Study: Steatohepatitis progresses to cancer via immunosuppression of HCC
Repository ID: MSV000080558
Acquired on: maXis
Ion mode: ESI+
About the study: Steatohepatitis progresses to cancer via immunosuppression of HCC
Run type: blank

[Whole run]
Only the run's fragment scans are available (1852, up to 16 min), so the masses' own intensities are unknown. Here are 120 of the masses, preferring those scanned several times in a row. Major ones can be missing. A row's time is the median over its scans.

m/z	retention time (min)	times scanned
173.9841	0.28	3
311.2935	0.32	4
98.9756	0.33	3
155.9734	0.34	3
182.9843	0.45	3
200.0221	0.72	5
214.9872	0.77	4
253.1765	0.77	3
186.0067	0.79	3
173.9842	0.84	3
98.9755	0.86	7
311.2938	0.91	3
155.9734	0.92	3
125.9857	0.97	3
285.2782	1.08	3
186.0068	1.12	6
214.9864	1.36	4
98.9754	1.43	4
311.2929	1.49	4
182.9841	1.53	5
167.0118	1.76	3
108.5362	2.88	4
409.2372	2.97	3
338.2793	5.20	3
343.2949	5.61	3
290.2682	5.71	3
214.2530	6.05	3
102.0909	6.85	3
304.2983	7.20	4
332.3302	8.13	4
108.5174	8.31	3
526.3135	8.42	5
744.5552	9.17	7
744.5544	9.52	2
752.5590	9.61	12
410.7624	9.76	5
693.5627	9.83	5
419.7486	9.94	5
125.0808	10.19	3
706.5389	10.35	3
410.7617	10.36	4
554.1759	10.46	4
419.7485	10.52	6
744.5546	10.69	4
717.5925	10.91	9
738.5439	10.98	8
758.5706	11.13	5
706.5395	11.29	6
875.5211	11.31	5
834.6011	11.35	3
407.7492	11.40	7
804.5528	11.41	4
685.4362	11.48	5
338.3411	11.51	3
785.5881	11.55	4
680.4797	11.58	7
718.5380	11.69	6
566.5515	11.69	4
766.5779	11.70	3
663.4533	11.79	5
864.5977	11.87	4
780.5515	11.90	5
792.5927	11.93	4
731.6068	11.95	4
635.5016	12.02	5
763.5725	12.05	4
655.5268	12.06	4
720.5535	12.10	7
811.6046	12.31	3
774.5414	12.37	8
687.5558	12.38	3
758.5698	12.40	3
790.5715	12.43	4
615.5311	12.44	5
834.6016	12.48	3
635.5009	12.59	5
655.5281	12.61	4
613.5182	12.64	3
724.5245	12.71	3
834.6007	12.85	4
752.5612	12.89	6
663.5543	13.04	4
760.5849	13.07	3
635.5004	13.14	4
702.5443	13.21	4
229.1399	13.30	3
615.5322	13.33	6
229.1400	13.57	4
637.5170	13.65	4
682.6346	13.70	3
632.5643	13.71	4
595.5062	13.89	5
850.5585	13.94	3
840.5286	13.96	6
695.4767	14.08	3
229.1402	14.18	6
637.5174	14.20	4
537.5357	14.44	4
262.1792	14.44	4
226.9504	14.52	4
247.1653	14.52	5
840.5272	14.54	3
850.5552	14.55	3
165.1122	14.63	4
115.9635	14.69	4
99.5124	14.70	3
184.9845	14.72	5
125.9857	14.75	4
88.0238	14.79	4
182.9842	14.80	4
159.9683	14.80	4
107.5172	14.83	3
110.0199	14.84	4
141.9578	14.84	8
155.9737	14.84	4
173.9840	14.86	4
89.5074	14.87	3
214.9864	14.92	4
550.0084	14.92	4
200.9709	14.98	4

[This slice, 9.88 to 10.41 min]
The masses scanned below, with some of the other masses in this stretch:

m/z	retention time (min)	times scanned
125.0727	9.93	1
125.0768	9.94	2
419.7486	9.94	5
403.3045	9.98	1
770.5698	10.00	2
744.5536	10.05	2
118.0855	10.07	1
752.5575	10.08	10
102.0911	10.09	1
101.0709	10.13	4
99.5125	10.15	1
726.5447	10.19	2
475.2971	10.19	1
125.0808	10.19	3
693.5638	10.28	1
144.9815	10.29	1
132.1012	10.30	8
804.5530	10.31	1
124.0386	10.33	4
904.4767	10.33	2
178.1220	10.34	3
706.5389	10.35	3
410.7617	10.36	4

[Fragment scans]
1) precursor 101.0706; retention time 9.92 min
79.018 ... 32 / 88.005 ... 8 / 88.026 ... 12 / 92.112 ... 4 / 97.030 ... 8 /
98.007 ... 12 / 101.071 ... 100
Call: Best ion formula, uncertain: C4H9N2O+. This scan alone may not settle the call.

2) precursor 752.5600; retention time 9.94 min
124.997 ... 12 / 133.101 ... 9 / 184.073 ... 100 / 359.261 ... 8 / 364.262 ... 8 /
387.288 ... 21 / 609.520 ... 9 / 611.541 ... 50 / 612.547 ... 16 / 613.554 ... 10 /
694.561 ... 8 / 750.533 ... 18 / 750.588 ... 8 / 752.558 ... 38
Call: Best ion formula, uncertain: C43H79NO7P+. Likely class: Glycerophospholipids.
Fragment ions: 133.101 C10H13+; 184.073 C5H15NO4P+; 387.288 C25H39O3+; 611.541 C41H71O3+ (C2H8NO4P lost); 613.554 C41H73O3+ (C2H6NO4P lost); 752.558 C43H79NO7P+ (precursor)

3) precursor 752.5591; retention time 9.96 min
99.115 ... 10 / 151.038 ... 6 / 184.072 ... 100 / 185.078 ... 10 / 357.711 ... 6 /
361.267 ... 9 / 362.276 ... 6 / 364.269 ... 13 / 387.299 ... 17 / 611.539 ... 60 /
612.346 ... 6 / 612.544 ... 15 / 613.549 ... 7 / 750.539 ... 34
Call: Best ion formula, uncertain: C43H79NO7P+. Likely class: Glycerophospholipids.
Fragment ions: 151.038 C8H7O3+; 184.072 C5H15NO4P+; 387.299 C22H44O3P+; 611.539 C41H71O3+ (C2H8NO4P lost)

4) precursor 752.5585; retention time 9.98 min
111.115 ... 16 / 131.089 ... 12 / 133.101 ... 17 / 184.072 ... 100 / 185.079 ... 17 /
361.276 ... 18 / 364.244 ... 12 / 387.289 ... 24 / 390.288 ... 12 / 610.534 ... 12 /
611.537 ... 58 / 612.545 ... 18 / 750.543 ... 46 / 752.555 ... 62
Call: Best ion formula, uncertain: C43H79NO7P+. Likely class: Glycerophospholipids.
Fragment ions: 111.115 C8H15+; 133.101 C10H13+; 184.072 C5H15NO4P+; 387.289 C25H39O3+; 611.537 C41H71O3+ (C2H8NO4P lost); 612.545 C37H75NO3P+ (C6H4O4 lost); 752.555 C43H79NO7P+ (precursor)

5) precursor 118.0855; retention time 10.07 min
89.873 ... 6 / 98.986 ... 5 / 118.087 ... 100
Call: Best ion formula, uncertain: C5H12NO2+. This scan alone may not settle the call.

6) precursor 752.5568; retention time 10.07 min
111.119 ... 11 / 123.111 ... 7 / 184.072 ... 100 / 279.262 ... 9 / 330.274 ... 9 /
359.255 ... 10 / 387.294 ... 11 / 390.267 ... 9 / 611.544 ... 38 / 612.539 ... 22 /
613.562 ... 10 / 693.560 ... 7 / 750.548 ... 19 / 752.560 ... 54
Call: Best ion formula, uncertain: C43H79NO7P+. Likely class: Glycerophospholipids.
Fragment ions: 184.072 C5H15NO4P+; 359.255 C23H35O3+; 611.544 C41H71O3+ (C2H8NO4P lost); 752.560 C43H79NO7P+ (precursor)

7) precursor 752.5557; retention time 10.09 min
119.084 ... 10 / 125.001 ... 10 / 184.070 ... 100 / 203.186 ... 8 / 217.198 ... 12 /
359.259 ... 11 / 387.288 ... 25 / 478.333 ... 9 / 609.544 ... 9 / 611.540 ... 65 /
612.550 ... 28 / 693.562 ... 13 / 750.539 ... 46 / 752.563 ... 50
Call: Best ion formula, uncertain: C43H79NO7P+.

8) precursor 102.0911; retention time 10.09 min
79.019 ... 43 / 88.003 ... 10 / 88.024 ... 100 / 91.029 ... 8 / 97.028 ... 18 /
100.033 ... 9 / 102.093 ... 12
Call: Best ion formula, uncertain: C5H12NO+.

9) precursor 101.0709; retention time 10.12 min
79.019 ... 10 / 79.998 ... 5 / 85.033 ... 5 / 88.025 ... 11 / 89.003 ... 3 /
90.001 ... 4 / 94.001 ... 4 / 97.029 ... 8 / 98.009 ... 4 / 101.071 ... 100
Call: Best ion formula, uncertain: C4H9N2O+. This scan alone may not settle the call.

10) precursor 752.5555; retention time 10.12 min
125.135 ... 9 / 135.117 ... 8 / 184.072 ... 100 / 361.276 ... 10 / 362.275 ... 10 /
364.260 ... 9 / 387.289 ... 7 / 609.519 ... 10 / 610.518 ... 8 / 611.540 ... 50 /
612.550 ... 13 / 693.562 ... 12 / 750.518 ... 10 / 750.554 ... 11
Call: Best ion formula, uncertain: C43H79NO7P+. Likely class: Glycerophospholipids.
Fragment ions: 135.117 C10H15+; 184.072 C5H15NO4P+; 361.276 C23H37O3+; 387.289 C25H39O3+; 611.540 C41H71O3+ (C2H8NO4P lost)

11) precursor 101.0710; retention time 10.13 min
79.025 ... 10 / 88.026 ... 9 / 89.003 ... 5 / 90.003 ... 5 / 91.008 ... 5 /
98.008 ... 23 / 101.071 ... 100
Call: Best ion formula, uncertain: C4H9N2O+. This scan alone may not settle the call.

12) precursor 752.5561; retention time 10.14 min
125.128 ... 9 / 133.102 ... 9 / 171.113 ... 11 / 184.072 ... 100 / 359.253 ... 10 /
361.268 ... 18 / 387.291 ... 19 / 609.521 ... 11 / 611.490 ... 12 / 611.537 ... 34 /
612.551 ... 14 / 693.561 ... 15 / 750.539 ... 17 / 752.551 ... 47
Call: Best ion formula, uncertain: C43H79NO7P+. Likely class: Glycerophospholipids.
Fragment ions: 133.102 C10H13+; 184.072 C5H15NO4P+; 387.291 C25H39O3+; 611.537 C41H71O3+ (C2H8NO4P lost); 752.551 C43H79NO7P+ (precursor)

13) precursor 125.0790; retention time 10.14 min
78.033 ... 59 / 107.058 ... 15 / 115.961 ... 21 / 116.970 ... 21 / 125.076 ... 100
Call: Reads as inorganic or metal-containing ion. This scan alone may not settle the call.

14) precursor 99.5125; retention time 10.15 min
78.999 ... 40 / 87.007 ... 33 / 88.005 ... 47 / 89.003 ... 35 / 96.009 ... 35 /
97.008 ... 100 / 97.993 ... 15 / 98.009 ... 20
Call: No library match. No formula scored well.

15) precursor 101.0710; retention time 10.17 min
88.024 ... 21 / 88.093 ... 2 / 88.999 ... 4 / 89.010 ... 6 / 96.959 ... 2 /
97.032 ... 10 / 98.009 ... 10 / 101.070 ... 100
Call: C4H9N2O+; most likely C4H8N2O as [M+H]+. No structure assigned.

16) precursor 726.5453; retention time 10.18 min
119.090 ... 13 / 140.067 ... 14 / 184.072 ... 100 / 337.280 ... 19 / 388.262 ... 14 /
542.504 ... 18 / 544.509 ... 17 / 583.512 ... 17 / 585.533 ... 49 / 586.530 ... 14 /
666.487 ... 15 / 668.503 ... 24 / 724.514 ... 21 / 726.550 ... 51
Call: Best ion formula, uncertain: C41H77NO7P+. This scan alone may not settle the call.
Fragment ions: 184.072 C5H15NO4P+; 544.509 C36H66NO2+ (C5H11O5P lost); 583.512 C39H67O3+; 585.533 C36H74O3P+ (C5H3NO4 lost); 586.530 C35H73NO3P+ (C6H4O4 lost); 666.487 C38H69NO6P+ (C3H8O lost); 668.503 C38H71NO6P+ (C3H6O lost); 726.550 C41H77NO7P+ (precursor)

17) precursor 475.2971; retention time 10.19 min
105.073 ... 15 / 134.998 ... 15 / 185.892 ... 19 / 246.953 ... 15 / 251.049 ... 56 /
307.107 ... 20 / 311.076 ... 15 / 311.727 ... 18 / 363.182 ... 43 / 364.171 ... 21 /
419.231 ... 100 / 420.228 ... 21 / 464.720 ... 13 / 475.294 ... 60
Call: Best ion formula, uncertain: C28H44O4P+. This scan alone may not settle the call. Some main peaks are unassigned, so the spectrum may be mixed.

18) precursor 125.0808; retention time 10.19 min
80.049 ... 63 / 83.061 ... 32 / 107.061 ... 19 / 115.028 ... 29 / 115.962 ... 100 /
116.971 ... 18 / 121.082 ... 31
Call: Reads as inorganic or metal-containing ion. This scan alone may not settle the call.

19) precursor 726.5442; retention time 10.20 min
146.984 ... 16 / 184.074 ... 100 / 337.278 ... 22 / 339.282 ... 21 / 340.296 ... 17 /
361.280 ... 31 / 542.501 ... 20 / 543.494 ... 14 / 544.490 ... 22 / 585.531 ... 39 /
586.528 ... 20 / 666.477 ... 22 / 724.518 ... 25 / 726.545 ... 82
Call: Best ion formula, uncertain: C41H77NO7P+.
Fragment ions: 146.984 C4H4O4P+; 586.528 C35H73NO3P+ (C6H4O4 lost); 726.545 C41H77NO7P+ (precursor)

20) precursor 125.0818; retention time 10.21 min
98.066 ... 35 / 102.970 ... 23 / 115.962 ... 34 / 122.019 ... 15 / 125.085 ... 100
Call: Best ion formula, uncertain: C5H9N4+. This scan alone may not settle the call.

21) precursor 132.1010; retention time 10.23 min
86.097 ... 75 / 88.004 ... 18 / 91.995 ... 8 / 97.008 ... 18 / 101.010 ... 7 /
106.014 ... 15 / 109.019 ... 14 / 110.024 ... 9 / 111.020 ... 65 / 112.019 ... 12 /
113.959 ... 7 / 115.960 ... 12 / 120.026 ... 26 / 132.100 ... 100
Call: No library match. No formula scored well.

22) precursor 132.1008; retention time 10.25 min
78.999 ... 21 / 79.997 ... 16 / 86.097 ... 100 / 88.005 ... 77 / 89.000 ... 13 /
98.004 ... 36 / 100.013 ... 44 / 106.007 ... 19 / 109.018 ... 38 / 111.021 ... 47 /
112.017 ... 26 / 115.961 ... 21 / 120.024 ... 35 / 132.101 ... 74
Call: Composition C6H14NO2+; not identified further. This scan alone may not settle the call. Some main peaks are unassigned, so the spectrum may be mixed.

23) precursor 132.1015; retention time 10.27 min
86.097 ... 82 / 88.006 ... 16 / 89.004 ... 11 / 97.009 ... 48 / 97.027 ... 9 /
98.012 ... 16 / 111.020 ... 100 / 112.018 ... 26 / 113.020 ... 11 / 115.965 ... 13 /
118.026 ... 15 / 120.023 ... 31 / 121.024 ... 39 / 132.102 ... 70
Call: Composition C6H14NO2+; not identified further. Some main peaks are unassigned, so the spectrum may be mixed.

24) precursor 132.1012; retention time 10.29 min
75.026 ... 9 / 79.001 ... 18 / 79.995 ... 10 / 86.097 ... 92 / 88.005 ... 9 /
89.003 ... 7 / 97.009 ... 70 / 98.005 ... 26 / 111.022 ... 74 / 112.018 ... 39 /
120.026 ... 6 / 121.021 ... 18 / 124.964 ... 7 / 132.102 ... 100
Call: Tentatively Leucine, CC(C)CC(N)C(=O)O or a related isomer (C6H13NO2, [M+H]+). Some main peaks are unassigned, so the spectrum may be mixed.

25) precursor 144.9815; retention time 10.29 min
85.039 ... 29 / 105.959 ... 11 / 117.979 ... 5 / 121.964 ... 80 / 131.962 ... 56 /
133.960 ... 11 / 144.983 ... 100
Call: Best ion formula, uncertain: C2H7ClO3P+. This scan alone may not settle the call. Some main peaks are unassigned, so the spectrum may be mixed.

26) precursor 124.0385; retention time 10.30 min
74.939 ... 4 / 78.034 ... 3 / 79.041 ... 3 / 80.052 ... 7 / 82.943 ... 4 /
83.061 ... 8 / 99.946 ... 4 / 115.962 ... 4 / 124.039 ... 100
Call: Best ion formula, uncertain: C6H6NO2+.

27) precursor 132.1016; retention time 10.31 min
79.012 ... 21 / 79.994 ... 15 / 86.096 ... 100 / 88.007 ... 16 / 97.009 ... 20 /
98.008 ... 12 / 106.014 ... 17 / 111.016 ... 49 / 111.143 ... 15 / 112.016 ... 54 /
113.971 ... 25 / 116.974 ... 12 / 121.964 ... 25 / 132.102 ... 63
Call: Tentatively Leucine, CC(C)CC(N)C(=O)O or a related isomer (C6H13NO2, [M+H]+). Some main peaks are unassigned, so the spectrum may be mixed.

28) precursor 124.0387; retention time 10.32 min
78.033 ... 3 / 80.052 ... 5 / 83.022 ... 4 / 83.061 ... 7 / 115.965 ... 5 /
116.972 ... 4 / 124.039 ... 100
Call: Best ion formula, uncertain: C6H6NO2+. This scan alone may not settle the call.

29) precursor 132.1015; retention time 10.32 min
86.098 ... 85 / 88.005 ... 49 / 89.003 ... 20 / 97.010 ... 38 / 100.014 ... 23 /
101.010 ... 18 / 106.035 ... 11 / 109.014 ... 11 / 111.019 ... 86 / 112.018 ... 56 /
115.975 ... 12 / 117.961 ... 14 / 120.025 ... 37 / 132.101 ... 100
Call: Composition C6H14NO2+; not identified further. Some main peaks are unassigned, so the spectrum may be mixed.

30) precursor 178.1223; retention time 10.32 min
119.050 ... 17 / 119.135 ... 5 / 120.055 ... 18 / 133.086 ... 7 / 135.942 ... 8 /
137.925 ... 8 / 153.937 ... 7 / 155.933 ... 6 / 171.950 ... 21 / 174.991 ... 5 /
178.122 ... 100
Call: Best ion formula, uncertain: C11H16NO+. This scan alone may not settle the call.

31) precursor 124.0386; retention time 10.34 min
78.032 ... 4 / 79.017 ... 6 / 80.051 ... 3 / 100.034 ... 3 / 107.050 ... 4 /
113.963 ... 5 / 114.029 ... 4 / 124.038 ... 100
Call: [M+H]+ of C6H5NO2; best candidate, uncertain: nicotinic acid, O=C(O)c1cccnc1.

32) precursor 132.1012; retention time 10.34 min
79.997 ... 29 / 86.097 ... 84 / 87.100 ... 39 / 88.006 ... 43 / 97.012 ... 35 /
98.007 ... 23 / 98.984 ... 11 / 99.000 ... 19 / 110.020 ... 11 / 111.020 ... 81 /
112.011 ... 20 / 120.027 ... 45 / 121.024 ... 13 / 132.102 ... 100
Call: Best ion formula, uncertain: C6H14NO2+. Some main peaks are unassigned, so the spectrum may be mixed.

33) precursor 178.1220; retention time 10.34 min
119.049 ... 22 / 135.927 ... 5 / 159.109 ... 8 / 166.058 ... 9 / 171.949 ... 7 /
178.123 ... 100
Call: Best ion formula, uncertain: C11H16NO+.

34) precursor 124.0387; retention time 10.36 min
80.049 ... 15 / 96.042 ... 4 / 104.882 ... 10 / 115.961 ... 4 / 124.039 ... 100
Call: Tentatively nicotinic acid, O=C(O)c1cccnc1 or a related isomer (C6H5NO2, [M+H]+).

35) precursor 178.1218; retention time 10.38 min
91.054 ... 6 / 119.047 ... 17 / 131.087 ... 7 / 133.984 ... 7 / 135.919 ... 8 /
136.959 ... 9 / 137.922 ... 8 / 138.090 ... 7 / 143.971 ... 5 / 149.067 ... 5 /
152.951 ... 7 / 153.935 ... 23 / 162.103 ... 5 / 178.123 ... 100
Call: Composition C11H16NO+; not identified further. This scan alone may not settle the call.

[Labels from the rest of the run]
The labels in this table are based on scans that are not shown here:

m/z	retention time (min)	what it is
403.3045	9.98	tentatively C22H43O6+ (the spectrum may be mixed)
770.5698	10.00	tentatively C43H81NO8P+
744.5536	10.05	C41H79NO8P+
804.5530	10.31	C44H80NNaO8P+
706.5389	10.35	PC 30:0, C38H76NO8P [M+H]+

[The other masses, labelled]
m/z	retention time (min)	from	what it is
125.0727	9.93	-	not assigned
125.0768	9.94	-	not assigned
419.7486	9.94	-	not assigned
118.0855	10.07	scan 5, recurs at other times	tentatively C5H12NO2+ (perhaps background, or a peak's tail)
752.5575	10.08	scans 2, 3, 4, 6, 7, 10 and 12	tentatively C43H79NO7P+
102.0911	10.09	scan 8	tentatively C5H12NO+
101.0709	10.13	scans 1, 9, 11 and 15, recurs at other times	probably C4H8N2O [M+H]+ (perhaps background, or a peak's tail)
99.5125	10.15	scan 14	not assigned
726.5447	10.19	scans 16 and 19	tentatively C41H77NO7P+
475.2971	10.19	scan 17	tentatively C28H44O4P+ (the spectrum may be mixed)
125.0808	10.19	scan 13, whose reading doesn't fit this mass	not assigned
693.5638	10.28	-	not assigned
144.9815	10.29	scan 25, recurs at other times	tentatively C2H7ClO3P+ (the spectrum may be mixed) (perhaps background, or a peak's tail)
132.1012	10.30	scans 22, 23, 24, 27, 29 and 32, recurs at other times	tentatively Leucine or an isomer, C6H13NO2 [M+H]+ (the spectrum may be mixed) (perhaps background, or a peak's tail)
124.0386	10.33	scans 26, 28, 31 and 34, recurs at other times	tentatively nicotinic acid, C6H5NO2 [M+H]+ (perhaps background, or a peak's tail)
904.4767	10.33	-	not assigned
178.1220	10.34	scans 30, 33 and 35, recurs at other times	tentatively C11H16NO+ (perhaps background, or a peak's tail)
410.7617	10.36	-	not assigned